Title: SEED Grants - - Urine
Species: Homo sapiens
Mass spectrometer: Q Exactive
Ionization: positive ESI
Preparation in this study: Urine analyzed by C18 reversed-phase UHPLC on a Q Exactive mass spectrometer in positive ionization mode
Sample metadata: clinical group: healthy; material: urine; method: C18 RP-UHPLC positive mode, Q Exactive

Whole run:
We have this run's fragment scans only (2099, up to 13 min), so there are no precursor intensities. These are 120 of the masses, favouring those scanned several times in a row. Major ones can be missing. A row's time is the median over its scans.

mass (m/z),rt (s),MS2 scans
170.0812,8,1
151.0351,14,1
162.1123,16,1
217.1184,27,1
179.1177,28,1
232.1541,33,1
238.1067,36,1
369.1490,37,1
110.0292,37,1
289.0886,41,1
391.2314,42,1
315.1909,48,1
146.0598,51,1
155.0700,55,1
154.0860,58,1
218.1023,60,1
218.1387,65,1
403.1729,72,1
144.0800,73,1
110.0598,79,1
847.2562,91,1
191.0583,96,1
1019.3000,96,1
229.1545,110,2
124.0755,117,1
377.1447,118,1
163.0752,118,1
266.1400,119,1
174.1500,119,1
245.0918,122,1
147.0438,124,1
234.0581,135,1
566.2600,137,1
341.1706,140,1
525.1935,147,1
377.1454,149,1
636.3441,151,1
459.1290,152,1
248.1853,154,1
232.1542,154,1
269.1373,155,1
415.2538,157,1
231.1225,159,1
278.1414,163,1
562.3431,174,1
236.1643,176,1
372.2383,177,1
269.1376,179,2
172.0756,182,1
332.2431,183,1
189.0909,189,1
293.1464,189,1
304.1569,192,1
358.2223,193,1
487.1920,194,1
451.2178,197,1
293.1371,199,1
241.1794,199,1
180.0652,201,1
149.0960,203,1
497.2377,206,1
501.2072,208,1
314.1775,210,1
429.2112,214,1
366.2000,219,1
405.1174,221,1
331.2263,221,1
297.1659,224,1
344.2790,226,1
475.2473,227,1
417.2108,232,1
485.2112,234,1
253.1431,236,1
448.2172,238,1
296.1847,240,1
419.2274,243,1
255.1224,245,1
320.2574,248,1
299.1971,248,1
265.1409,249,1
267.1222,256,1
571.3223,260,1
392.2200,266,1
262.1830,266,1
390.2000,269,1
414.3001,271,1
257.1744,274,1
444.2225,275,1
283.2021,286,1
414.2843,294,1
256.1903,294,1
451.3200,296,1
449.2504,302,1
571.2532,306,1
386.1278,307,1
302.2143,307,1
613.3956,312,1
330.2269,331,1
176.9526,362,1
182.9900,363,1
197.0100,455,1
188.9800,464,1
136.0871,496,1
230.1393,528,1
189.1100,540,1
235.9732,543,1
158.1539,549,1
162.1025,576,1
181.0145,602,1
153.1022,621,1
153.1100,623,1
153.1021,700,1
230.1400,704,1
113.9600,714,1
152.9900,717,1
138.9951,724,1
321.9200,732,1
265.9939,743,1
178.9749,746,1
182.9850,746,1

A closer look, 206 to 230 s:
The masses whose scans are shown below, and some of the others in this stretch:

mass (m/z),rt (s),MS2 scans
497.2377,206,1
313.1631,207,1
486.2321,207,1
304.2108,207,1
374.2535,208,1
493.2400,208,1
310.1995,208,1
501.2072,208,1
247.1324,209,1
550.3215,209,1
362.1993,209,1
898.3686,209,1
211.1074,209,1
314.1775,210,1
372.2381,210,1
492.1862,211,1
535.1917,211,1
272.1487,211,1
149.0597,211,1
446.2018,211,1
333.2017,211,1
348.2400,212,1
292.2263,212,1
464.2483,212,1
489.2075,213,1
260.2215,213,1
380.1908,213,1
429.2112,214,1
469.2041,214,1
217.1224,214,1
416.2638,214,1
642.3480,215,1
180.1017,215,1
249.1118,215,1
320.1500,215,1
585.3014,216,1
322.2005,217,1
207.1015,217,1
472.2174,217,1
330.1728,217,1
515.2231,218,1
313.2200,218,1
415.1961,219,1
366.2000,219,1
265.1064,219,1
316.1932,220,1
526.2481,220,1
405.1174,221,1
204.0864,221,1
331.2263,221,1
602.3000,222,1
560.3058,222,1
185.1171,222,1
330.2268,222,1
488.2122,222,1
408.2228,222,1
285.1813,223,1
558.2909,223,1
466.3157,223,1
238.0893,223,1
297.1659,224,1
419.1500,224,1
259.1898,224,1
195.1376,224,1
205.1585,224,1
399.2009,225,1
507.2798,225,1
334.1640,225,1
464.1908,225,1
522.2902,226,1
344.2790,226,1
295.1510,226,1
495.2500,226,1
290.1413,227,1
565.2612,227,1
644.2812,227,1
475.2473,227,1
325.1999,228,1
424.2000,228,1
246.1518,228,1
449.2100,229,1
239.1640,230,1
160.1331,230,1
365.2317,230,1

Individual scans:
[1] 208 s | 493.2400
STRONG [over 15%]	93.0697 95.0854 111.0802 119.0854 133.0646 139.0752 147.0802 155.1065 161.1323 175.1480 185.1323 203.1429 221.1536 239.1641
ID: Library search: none. Formula candidates: C24H38NaO9+, score 0.25. Fragments with one fitting formula: 161.1323 C12H17+, 155.1065 C9H15O2+, 119.0854 C9H11+, 95.0854 C7H11+, 93.0697 C7H9+.

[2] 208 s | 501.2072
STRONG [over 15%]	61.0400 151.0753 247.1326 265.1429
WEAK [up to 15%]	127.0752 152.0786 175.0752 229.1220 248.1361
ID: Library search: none. Formula candidates: C22H33N2O11+, score 0.61. Assuming C22H33N2O11+: assigned ions: 265.1429 C15H21O4+, 247.1326 C15H19O3+, 175.0752 C11H11O2+, 151.0753 C9H11O2+.

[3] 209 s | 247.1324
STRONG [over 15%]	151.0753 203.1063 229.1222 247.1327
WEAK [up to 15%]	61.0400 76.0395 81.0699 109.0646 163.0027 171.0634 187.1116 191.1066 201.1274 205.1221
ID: The ion is C15H19O3+. Confidence 1.00.
Peak assignments: 81.0699 = C6H9+ | 109.0646 = C7H9O+ | 151.0753 = C9H11O2+ | 187.1116 = C13H15O+ | 191.1066 = C12H15O2+ | 201.1274 = C14H17O+ | 203.1063 = C13H15O2+ | 205.1221 = C13H17O2+ | 229.1222 = C15H17O2+ | 247.1327 = precursor

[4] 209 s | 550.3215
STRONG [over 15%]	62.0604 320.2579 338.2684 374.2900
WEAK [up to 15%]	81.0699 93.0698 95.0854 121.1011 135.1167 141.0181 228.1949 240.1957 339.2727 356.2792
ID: The ion is C26H48NO11+. Confidence 0.99.
Peak assignments: 62.0604 = C2H8NO+ | 81.0699 = C6H9+ | 121.1011 = C9H13+ | 135.1167 = C10H15+ | 141.0181 = C6H5O4+ | 240.1957 = C14H26NO2+ | 320.2579 = C20H34NO2+ | 338.2684 = C20H36NO3+ | 356.2792 = C20H38NO4+ | 374.2900 = C20H40NO5+

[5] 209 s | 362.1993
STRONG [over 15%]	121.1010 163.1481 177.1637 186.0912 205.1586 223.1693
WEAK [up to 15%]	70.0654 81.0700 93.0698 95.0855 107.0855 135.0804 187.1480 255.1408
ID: Likely formula C17H31NO5S ([M+H]+, ion C17H32NO5S+). Confidence 0.88.
Peak assignments: 70.0654 = C4H8N+ | 81.0700 = C6H9+ | 93.0698 = C7H9+ | 95.0855 = C7H11+ | 107.0855 = C8H11+ | 121.1010 = C9H13+ | 135.0804 = C9H11O+ | 163.1481 = C12H19+ | 177.1637 = C13H21+ | 186.0912 = C12H12NO+ | 187.1480 = C14H19+ | 205.1586 = C14H21O+ | 223.1693 = C14H23O2+ | 255.1408 = C14H23O2S+

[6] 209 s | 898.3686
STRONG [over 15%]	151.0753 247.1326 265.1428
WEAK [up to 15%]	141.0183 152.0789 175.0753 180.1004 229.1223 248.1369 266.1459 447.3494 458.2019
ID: Likely formula C21H28O10 ([2M+NH4]+, ion C42H60NO20+). This ion alone may not settle the call. Confidence 0.80.
Peak assignments: 141.0183 = C6H5O4+ | 151.0753 = C9H11O2+ | 175.0753 = C11H11O2+ | 247.1326 = C15H19O3+ | 265.1428 = C15H21O4+ | 458.2019 = C21H32NO10+

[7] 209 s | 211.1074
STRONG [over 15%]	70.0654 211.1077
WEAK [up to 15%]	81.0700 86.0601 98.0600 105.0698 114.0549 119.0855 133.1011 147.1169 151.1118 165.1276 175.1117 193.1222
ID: [M+H]+ of C10H14N2O3; a weak lead is Cyclic-Pro-hyp, O=C1C2CC(O)CN2C(=O)C2CCCN12 or something close to it. Confidence 0.50. Class: Carboxylic acids and derivatives.
Peak assignments: 70.0654 = C4H8N+ | 81.0700 = C6H9+ | 86.0601 = C4H8NO+ | 98.0600 = C5H8NO+ | 105.0698 = C8H9+ | 114.0549 = C5H8NO2+ | 119.0855 = C9H11+ | 211.1077 = precursor
Chance of each structure for C10H14N2O3 [M+H]+: 0.43 Cyclic-Pro-hyp, O=C1C2CC(O)CN2C(=O)C2CCCN12 | 0.57 something else

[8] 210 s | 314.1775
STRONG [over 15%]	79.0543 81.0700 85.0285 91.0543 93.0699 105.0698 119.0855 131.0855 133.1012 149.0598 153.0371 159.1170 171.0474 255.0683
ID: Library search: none. Formula candidates: C16H28NO3S+, score 0.88. Assuming C16H28NO3S+: fragments: 171.0474 C8H11O2S+, 159.1170 C12H15+, 153.0371 C8H9OS+, 149.0598 C9H9O2+, 133.1012 C10H13+, 131.0855 C10H11+, 119.0855 C9H11+, 105.0698 C8H9+, 93.0699 C7H9+, 91.0543 C7H7+, 85.0285 C4H5O2+, 81.0700 C6H9+, 79.0543 C6H7+.

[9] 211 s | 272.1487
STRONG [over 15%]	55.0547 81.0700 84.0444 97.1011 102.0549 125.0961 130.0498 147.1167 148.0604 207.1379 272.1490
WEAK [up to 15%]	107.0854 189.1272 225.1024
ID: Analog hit: Glu-C8:0 | CCCCCCCC(=O)NC(CCC(=O)O)C(=O)O | [M+H]+ | delta -2.0157 | -H2. (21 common, 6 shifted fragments) Likely C13H21NO5, observed as [M+H]+. The scaffold is a hypothesis.
Peak assignments: 81.0700 = C6H9+ | 84.0444 = C4H6NO+ | 97.1011 = C7H13+ | 102.0549 = C4H8NO2+ | 107.0854 = C8H11+ | 125.0961 = C8H13O+ | 130.0498 = C5H8NO3+ | 147.1167 = C11H15+ | 148.0604 = C5H10NO4+ | 272.1490 = precursor

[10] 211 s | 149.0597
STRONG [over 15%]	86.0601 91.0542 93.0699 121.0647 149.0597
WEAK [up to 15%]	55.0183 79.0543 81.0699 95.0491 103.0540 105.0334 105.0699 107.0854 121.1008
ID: The ion is C9H9O2+. Confidence 0.99.
Peak assignments: 55.0183 = C3H3O+ | 79.0543 = C6H7+ | 91.0542 = C7H7+ | 93.0699 = C7H9+ | 95.0491 = C6H7O+ | 103.0540 = C8H7+ | 105.0334 = C7H5O+ | 105.0699 = C8H9+ | 121.0647 = C8H9O+ | 149.0597 = precursor

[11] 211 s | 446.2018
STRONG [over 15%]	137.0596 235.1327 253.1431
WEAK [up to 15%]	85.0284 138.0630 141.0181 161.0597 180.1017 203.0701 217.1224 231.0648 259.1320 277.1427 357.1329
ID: Likely formula C20H28O10 ([M+NH4]+, ion C20H32NO10+). Confidence 0.97.
Peak assignments: 85.0284 = C4H5O2+ | 137.0596 = C8H9O2+ | 141.0181 = C6H5O4+ | 161.0597 = C10H9O2+ | 180.1017 = C10H14NO2+ | 203.0701 = C12H11O3+ | 217.1224 = C14H17O2+ | 235.1327 = C14H19O3+ | 253.1431 = C14H21O4+

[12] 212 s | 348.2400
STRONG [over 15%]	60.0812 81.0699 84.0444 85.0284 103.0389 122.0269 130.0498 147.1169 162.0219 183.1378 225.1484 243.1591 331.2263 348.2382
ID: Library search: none. Formula: undetermined. Fragments with one fitting formula: 147.1169 C11H15+, 130.0498 C5H8NO3+, 103.0389 C4H7O3+, 85.0284 C4H5O2+, 84.0444 C4H6NO+, 81.0699 C6H9+, 60.0812 C3H10N+. Often a marker: 85.0284 (the acylcarnitine marker), 84.0444 (glutamate or glutamine fragment); isomers are possible.

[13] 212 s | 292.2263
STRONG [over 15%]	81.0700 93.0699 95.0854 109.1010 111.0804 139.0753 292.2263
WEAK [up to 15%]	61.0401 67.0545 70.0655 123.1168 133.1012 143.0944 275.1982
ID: Tentative composition C18H30NO2+. Confidence 0.86.
Peak assignments: 67.0545 = C5H7+ | 70.0655 = C4H8N+ | 81.0700 = C6H9+ | 93.0699 = C7H9+ | 95.0854 = C7H11+ | 109.1010 = C8H13+ | 111.0804 = C7H11O+ | 123.1168 = C9H15+ | 133.1012 = C10H13+ | 139.0753 = C8H11O2+ | 292.2263 = precursor

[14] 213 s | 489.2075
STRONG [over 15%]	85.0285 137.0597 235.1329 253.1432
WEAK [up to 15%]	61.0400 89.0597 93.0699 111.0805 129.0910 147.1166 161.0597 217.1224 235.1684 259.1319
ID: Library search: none. Formula candidates: C21H33N2O11+, score 0.69; C33H29O4+, score 0.09. Assuming C21H33N2O11+: peaks explained: 259.1319 C16H19O3+, 253.1432 C14H21O4+, 235.1684 C15H23O2+, 235.1329 C14H19O3+, 217.1224 C14H17O2+, 161.0597 C10H9O2+, 147.1166 C11H15+, 137.0597 C8H9O2+, 129.0910 C7H13O2+, 111.0805 C7H11O+, 93.0699 C7H9+, 89.0597 C4H9O2+, 85.0285 C4H5O2+.

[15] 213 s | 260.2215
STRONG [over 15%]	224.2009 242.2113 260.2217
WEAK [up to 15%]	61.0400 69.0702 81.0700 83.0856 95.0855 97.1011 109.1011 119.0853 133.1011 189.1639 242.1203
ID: Likely formula C14H29NO3 ([M+H]+, ion C14H30NO3+). Confidence 0.97. Class: Fatty Acyls.
Peak assignments: 69.0702 = C5H9+ | 81.0700 = C6H9+ | 83.0856 = C6H11+ | 95.0855 = C7H11+ | 97.1011 = C7H13+ | 109.1011 = C8H13+ | 119.0853 = C9H11+ | 133.1011 = C10H13+ | 189.1639 = C14H21+ | 224.2009 = C14H26NO+ | 242.2113 = C14H28NO2+ | 260.2217 = precursor

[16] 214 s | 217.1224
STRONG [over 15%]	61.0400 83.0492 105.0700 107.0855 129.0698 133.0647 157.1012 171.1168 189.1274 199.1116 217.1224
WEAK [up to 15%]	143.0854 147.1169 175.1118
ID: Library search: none. Formula: undetermined. Neutral losses: H2O to 199.1116, CO to 189.1274, CH2O2 to 171.1168, C2H4O2 to 157.1012. Fragments with one fitting formula: 171.1168 C13H15+, 157.1012 C12H13+, 147.1169 C11H15+, 143.0854 C11H11+, 129.0698 C10H9+, 107.0855 C8H11+, 105.0700 C8H9+, 83.0492 C5H7O+.

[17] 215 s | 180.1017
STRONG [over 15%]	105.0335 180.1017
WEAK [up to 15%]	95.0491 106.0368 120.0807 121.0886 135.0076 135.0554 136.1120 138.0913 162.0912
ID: The ion is C10H14NO2+. Confidence 1.00.
Peak assignments: 105.0335 = C7H5O+ | 120.0807 = C8H10N+ | 138.0913 = C8H12NO+ | 180.1017 = precursor

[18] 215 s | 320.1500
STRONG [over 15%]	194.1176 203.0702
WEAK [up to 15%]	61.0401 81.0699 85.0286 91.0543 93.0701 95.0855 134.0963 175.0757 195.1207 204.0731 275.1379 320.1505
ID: Likely formula C17H21NO5 ([M+H]+, ion C17H22NO5+). Confidence 0.76.
Peak assignments: 81.0699 = C6H9+ | 85.0286 = C4H5O2+ | 93.0701 = C7H9+ | 95.0855 = C7H11+ | 134.0963 = C9H12N+ | 194.1176 = C11H16NO2+ | 203.0702 = C12H11O3+ | 320.1505 = precursor
Chance of each structure for C17H21NO5 [M+H]+: 0.15 COc1cc(C=CC=CC(=O)NC(C(=O)O)C(C)C)ccc1O (in silico) | 0.85 something else

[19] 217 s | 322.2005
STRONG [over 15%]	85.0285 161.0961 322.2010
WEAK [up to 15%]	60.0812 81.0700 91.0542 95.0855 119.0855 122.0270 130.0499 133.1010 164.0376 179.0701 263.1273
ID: The ion is C18H28NO4+. Confidence 1.00. Class: Fatty Acyls.
Peak assignments: 60.0812 = C3H10N+ | 81.0700 = C6H9+ | 85.0285 = C4H5O2+ | 91.0542 = C7H7+ | 119.0855 = C9H11+ | 130.0499 = C5H8NO3+ | 161.0961 = C11H13O+ | 263.1273 = C15H19O4+ | 322.2010 = precursor

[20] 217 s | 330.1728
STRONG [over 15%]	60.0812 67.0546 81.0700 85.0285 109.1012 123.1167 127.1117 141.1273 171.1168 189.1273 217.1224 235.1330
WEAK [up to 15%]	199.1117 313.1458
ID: Formula only (level 4): ion C16H28NO4S+; adduct uncertain.
Peak assignments: 60.0812 = C3H10N+ | 67.0546 = C5H7+ | 81.0700 = C6H9+ | 85.0285 = C4H5O2+ | 109.1012 = C8H13+ | 123.1167 = C9H15+ | 127.1117 = C8H15O+ | 141.1273 = C9H17O+ | 171.1168 = C13H15+ | 189.1273 = C13H17O+ | 199.1117 = C14H15O+ | 217.1224 = C14H17O2+ | 235.1330 = C14H19O3+ | 313.1458 = C16H25O4S+

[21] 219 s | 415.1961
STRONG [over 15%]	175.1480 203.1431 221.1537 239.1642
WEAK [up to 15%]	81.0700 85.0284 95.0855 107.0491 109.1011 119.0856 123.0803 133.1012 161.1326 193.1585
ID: The ion is C20H31O9+. Confidence 1.00.
Peak assignments: 81.0700 = C6H9+ | 85.0284 = C4H5O2+ | 95.0855 = C7H11+ | 107.0491 = C7H7O+ | 109.1011 = C8H13+ | 119.0856 = C9H11+ | 123.0803 = C8H11O+ | 133.1012 = C10H13+ | 161.1326 = C12H17+ | 175.1480 = C13H19+ | 193.1585 = C13H21O+ | 203.1431 = C14H19O+ | 221.1537 = C14H21O2+ | 239.1642 = C14H23O3+

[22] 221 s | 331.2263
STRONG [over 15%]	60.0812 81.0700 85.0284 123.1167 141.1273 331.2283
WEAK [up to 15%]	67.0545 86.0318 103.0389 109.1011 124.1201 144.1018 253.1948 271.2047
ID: The ion is C21H31O3+. Confidence 1.00.
Peak assignments: 67.0545 = C5H7+ | 81.0700 = C6H9+ | 85.0284 = C4H5O2+ | 103.0389 = C4H7O3+ | 109.1011 = C8H13+ | 123.1167 = C9H15+ | 141.1273 = C9H17O+ | 253.1948 = C19H25+ | 271.2047 = C19H27O+ | 331.2283 = precursor

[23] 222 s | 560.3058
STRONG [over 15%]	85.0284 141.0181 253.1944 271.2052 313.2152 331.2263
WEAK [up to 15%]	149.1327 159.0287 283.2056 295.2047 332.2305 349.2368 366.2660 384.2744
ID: Likely formula C27H42O11 ([M+NH4]+, ion C27H46NO11+). Confidence 0.95.
Peak assignments: 85.0284 = C4H5O2+ | 141.0181 = C6H5O4+ | 149.1327 = C11H17+ | 159.0287 = C6H7O5+ | 253.1944 = C19H25+ | 271.2052 = C19H27O+ | 283.2056 = C20H27O+ | 295.2047 = C21H27O+ | 331.2263 = C21H31O3+ | 349.2368 = C21H33O4+ | 384.2744 = C21H38NO5+
Chance of each structure for C27H42O11 [M+NH4]+: 0.20 Cortolone-3-glucuronide, CC12CC(OC3OC(C(=O)O)C(O)C(O)C3O)CCC1CCC1C2C(=O)CC2(C)C1CCC2(O)C(O)CO | 0.08 CC12CCC(OC3OC(C(=O)O)C(O)C(O)C3O)CC1CCC1C2C(=O)CC2(C)C1CCC2(O)C(O)CO | 0.05 CC(=O)C1CCC2C3CCC4CC(O)(OC5OC(C(=O)O)C(O)C(O)C5O)C(O)(O)CC4(C)C3CCC12C | 0.67 something else

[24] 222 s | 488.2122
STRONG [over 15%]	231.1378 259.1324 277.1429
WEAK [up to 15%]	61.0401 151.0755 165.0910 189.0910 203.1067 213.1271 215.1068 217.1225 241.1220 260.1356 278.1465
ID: Likely formula C22H30O11 ([M+NH4]+, ion C22H34NO11+). Confidence 0.99.
Peak assignments: 165.0910 = C10H13O2+ | 189.0910 = C12H13O2+ | 215.1068 = C14H15O2+ | 217.1225 = C14H17O2+ | 231.1378 = C15H19O2+ | 241.1220 = C16H17O2+ | 259.1324 = C16H19O3+ | 277.1429 = C16H21O4+

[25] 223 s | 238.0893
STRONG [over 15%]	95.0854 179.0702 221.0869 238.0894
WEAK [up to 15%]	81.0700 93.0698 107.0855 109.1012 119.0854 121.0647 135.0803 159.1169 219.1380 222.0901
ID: Tentative composition C12H16NO2S+. Confidence 0.59.
Peak assignments: 81.0700 = C6H9+ | 93.0698 = C7H9+ | 95.0854 = C7H11+ | 107.0855 = C8H11+ | 109.1012 = C8H13+ | 119.0854 = C9H11+ | 121.0647 = C8H9O+ | 135.0803 = C9H11O+ | 159.1169 = C12H15+ | 221.0869 = C12H15NOS+• | 238.0894 = precursor

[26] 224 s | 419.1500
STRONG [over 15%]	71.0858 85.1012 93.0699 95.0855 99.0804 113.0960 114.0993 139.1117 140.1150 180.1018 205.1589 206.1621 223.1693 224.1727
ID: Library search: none. Formula: undetermined. Fragments with one fitting formula: 139.1117 C9H15O+, 113.0960 C7H13O+, 99.0804 C6H11O+, 95.0855 C7H11+, 93.0699 C7H9+, 85.1012 C6H13+, 71.0858 C5H11+.

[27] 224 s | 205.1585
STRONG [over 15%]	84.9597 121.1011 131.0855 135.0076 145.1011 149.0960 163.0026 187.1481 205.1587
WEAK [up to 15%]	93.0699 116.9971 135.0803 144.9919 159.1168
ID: The ion is C14H21O+. Confidence 0.94.
Peak assignments: 93.0699 = C7H9+ | 121.1011 = C9H13+ | 131.0855 = C10H11+ | 135.0803 = C9H11O+ | 145.1011 = C11H13+ | 149.0960 = C10H13O+ | 159.1168 = C12H15+ | 187.1481 = C14H19+ | 205.1587 = precursor

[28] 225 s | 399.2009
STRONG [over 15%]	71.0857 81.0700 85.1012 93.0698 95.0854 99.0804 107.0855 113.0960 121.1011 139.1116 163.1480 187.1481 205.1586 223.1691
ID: The ion is C20H31O8+. Confidence 0.93.
Peak assignments: 71.0857 = C5H11+ | 81.0700 = C6H9+ | 85.1012 = C6H13+ | 93.0698 = C7H9+ | 95.0854 = C7H11+ | 99.0804 = C6H11O+ | 107.0855 = C8H11+ | 113.0960 = C7H13O+ | 121.1011 = C9H13+ | 139.1116 = C9H15O+ | 163.1480 = C12H19+ | 187.1481 = C14H19+ | 205.1586 = C14H21O+ | 223.1691 = C14H23O2+

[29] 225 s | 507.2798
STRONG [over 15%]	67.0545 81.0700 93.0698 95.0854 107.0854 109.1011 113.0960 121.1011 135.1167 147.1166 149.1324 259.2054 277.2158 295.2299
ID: Likely formula C24H42O11 ([M+H]+, ion C24H43O11+). Confidence 0.81.
Peak assignments: 67.0545 = C5H7+ | 81.0700 = C6H9+ | 93.0698 = C7H9+ | 95.0854 = C7H11+ | 107.0854 = C8H11+ | 109.1011 = C8H13+ | 113.0960 = C7H13O+ | 121.1011 = C9H13+ | 135.1167 = C10H15+ | 147.1166 = C11H15+ | 149.1324 = C11H17+ | 259.2054 = C18H27O+ | 277.2158 = C18H29O2+

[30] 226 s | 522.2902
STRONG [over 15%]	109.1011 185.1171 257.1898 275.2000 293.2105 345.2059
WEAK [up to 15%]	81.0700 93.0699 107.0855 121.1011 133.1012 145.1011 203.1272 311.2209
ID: Likely formula C24H40O11 ([M+NH4]+, ion C24H44NO11+). Confidence 0.97. Class: Fatty Acyls.
Peak assignments: 81.0700 = C6H9+ | 93.0699 = C7H9+ | 107.0855 = C8H11+ | 109.1011 = C8H13+ | 121.1011 = C9H13+ | 133.1012 = C10H13+ | 145.1011 = C11H13+ | 185.1171 = C10H17O3+ | 203.1272 = C10H19O4+ | 257.1898 = C18H25O+ | 275.2000 = C18H27O2+ | 293.2105 = C18H29O3+ | 311.2209 = C18H31O4+ | 345.2059 = C21H29O4+

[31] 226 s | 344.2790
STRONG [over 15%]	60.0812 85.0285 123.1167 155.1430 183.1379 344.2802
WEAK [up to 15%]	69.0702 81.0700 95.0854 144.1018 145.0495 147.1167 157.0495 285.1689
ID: The ion is C19H38NO4+. Confidence 1.00. Class: Fatty Acyls.
Peak assignments: 60.0812 = C3H10N+ | 69.0702 = C5H9+ | 81.0700 = C6H9+ | 85.0285 = C4H5O2+ | 95.0854 = C7H11+ | 123.1167 = C9H15+ | 144.1018 = C7H14NO2+ | 145.0495 = C6H9O4+ | 147.1167 = C11H15+ | 155.1430 = C10H19O+ | 157.0495 = C7H9O4+ | 183.1379 = C11H19O2+ | 344.2802 = precursor

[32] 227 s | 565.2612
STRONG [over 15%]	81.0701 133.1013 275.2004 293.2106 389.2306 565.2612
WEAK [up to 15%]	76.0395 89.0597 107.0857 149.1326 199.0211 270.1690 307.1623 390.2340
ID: Tentative composition C27H42NaO11+. Confidence 0.82.
Peak assignments: 81.0701 = C6H9+ | 89.0597 = C4H9O2+ | 107.0857 = C8H11+ | 133.1013 = C10H13+ | 149.1326 = C11H17+ | 199.0211 = C6H8NaO6+ | 275.2004 = C18H27O2+ | 293.2106 = C18H29O3+ | 389.2306 = C21H34NaO5+ | 565.2612 = precursor

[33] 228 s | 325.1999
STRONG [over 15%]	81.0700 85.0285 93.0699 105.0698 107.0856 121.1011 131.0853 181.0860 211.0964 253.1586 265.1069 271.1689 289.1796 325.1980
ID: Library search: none. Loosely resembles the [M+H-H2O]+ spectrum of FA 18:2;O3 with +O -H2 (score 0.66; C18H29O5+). Formula candidates: C18H29O5+, score 0.89. Assuming C18H29O5+: assigned ions: 289.1796 C18H25O3+, 271.1689 C18H23O2+, 253.1586 C18H21O+, 211.0964 C11H15O4+, 181.0860 C10H13O3+, 131.0853 C10H11+, 121.1011 C9H13+, 107.0856 C8H11+, 105.0698 C8H9+, 93.0699 C7H9+, 85.0285 C4H5O2+, 81.0700 C6H9+. Neutral losses: 2 H2O to 289.1796, 3 H2O to 271.1689.

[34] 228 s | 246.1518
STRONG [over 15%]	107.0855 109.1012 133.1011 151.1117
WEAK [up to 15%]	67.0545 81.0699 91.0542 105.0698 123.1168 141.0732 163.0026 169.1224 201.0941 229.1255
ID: The ion is C12H24NO2S+. Confidence 0.97.
Peak assignments: 67.0545 = C5H7+ | 81.0699 = C6H9+ | 91.0542 = C7H7+ | 105.0698 = C8H9+ | 107.0855 = C8H11+ | 109.1012 = C8H13+ | 123.1168 = C9H15+ | 133.1011 = C10H13+ | 141.0732 = C8H13S+ | 151.1117 = C10H15O+ | 169.1224 = C10H17O2+ | 201.0941 = C10H17O2S+ | 229.1255 = C12H21O2S+

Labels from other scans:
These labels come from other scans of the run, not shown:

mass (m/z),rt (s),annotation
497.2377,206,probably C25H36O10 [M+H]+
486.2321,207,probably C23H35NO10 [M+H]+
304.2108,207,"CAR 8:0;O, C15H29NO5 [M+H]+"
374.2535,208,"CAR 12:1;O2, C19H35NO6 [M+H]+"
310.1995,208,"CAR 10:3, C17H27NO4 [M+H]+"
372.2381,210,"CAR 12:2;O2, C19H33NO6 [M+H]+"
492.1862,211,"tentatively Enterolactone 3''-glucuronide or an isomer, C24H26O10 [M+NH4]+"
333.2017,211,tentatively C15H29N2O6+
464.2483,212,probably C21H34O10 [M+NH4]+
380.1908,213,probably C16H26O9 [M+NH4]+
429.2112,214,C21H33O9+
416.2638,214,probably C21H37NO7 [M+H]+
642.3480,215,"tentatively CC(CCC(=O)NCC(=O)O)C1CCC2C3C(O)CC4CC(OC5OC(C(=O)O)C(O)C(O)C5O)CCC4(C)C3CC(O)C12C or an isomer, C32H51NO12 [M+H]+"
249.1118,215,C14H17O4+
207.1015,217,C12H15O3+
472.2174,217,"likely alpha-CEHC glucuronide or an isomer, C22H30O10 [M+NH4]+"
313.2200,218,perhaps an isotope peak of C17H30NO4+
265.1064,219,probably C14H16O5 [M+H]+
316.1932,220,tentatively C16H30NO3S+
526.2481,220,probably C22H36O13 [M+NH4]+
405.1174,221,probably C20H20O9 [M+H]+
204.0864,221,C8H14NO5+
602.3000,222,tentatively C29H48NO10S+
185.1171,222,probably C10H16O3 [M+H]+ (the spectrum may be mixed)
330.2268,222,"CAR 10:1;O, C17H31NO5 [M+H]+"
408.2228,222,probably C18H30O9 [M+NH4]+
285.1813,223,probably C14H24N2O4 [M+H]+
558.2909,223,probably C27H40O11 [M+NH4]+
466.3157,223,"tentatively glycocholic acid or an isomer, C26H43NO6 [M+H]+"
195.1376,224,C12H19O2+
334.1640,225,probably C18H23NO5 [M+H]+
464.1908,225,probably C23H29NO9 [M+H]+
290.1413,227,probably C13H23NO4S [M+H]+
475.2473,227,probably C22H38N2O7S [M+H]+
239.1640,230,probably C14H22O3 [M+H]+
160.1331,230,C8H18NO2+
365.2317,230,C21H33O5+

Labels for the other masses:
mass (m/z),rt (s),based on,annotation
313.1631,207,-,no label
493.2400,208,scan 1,no label
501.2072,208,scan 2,no label
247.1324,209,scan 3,C15H19O3+
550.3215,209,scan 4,C26H48NO11+
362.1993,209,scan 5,probably C17H31NO5S [M+H]+
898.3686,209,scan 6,probably C21H28O10 [2M+NH4]+
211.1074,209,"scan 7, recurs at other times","tentatively Cyclic-Pro-hyp or an isomer, C10H14N2O3 [M+H]+ (perhaps background, or a peak's tail)"
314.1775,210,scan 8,no label
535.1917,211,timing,probably [M+K]+ of the molecule that gives 497.2377 (C25H36O10)
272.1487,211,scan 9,probably C13H21NO5 [M+H]+
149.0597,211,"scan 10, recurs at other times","C9H9O2+ (perhaps background, or a peak's tail)"
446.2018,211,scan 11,probably C20H28O10 [M+NH4]+
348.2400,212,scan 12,no label
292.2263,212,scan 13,tentatively C18H30NO2+
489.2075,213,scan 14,no label
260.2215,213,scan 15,probably C14H29NO3 [M+H]+
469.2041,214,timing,probably [M+Na]+ of the molecule that gives 464.2483 (C21H34O10)
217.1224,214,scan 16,no label
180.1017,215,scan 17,C10H14NO2+
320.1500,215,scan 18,probably C17H21NO5 [M+H]+
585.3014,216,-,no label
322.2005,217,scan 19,C18H28NO4+
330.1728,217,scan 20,C16H28NO4S+
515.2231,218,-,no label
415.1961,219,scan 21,C20H31O9+
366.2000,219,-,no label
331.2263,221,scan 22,C21H31O3+
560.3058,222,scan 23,probably C27H42O11 [M+NH4]+
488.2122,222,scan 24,probably C22H30O11 [M+NH4]+
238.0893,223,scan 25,tentatively C12H16NO2S+
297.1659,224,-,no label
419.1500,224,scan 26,no label
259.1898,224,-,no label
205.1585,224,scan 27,C14H21O+
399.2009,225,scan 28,C20H31O8+
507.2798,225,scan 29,probably C24H42O11 [M+H]+
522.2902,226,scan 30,probably C24H40O11 [M+NH4]+
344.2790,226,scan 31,C19H38NO4+
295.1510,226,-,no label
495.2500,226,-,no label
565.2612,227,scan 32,tentatively C27H42NaO11+
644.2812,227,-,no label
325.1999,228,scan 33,no label
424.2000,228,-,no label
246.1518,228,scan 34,C12H24NO2S+
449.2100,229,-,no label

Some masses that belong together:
- At 206 s, 2 masses probably come from one molecule, C25H36O10: 497.2377 [M+H]+ and 535.1917 [M+K]+.
- At 212 s, 2 masses probably come from one molecule, C21H34O10: 464.2483 [M+NH4]+ and 469.2041 [M+Na]+.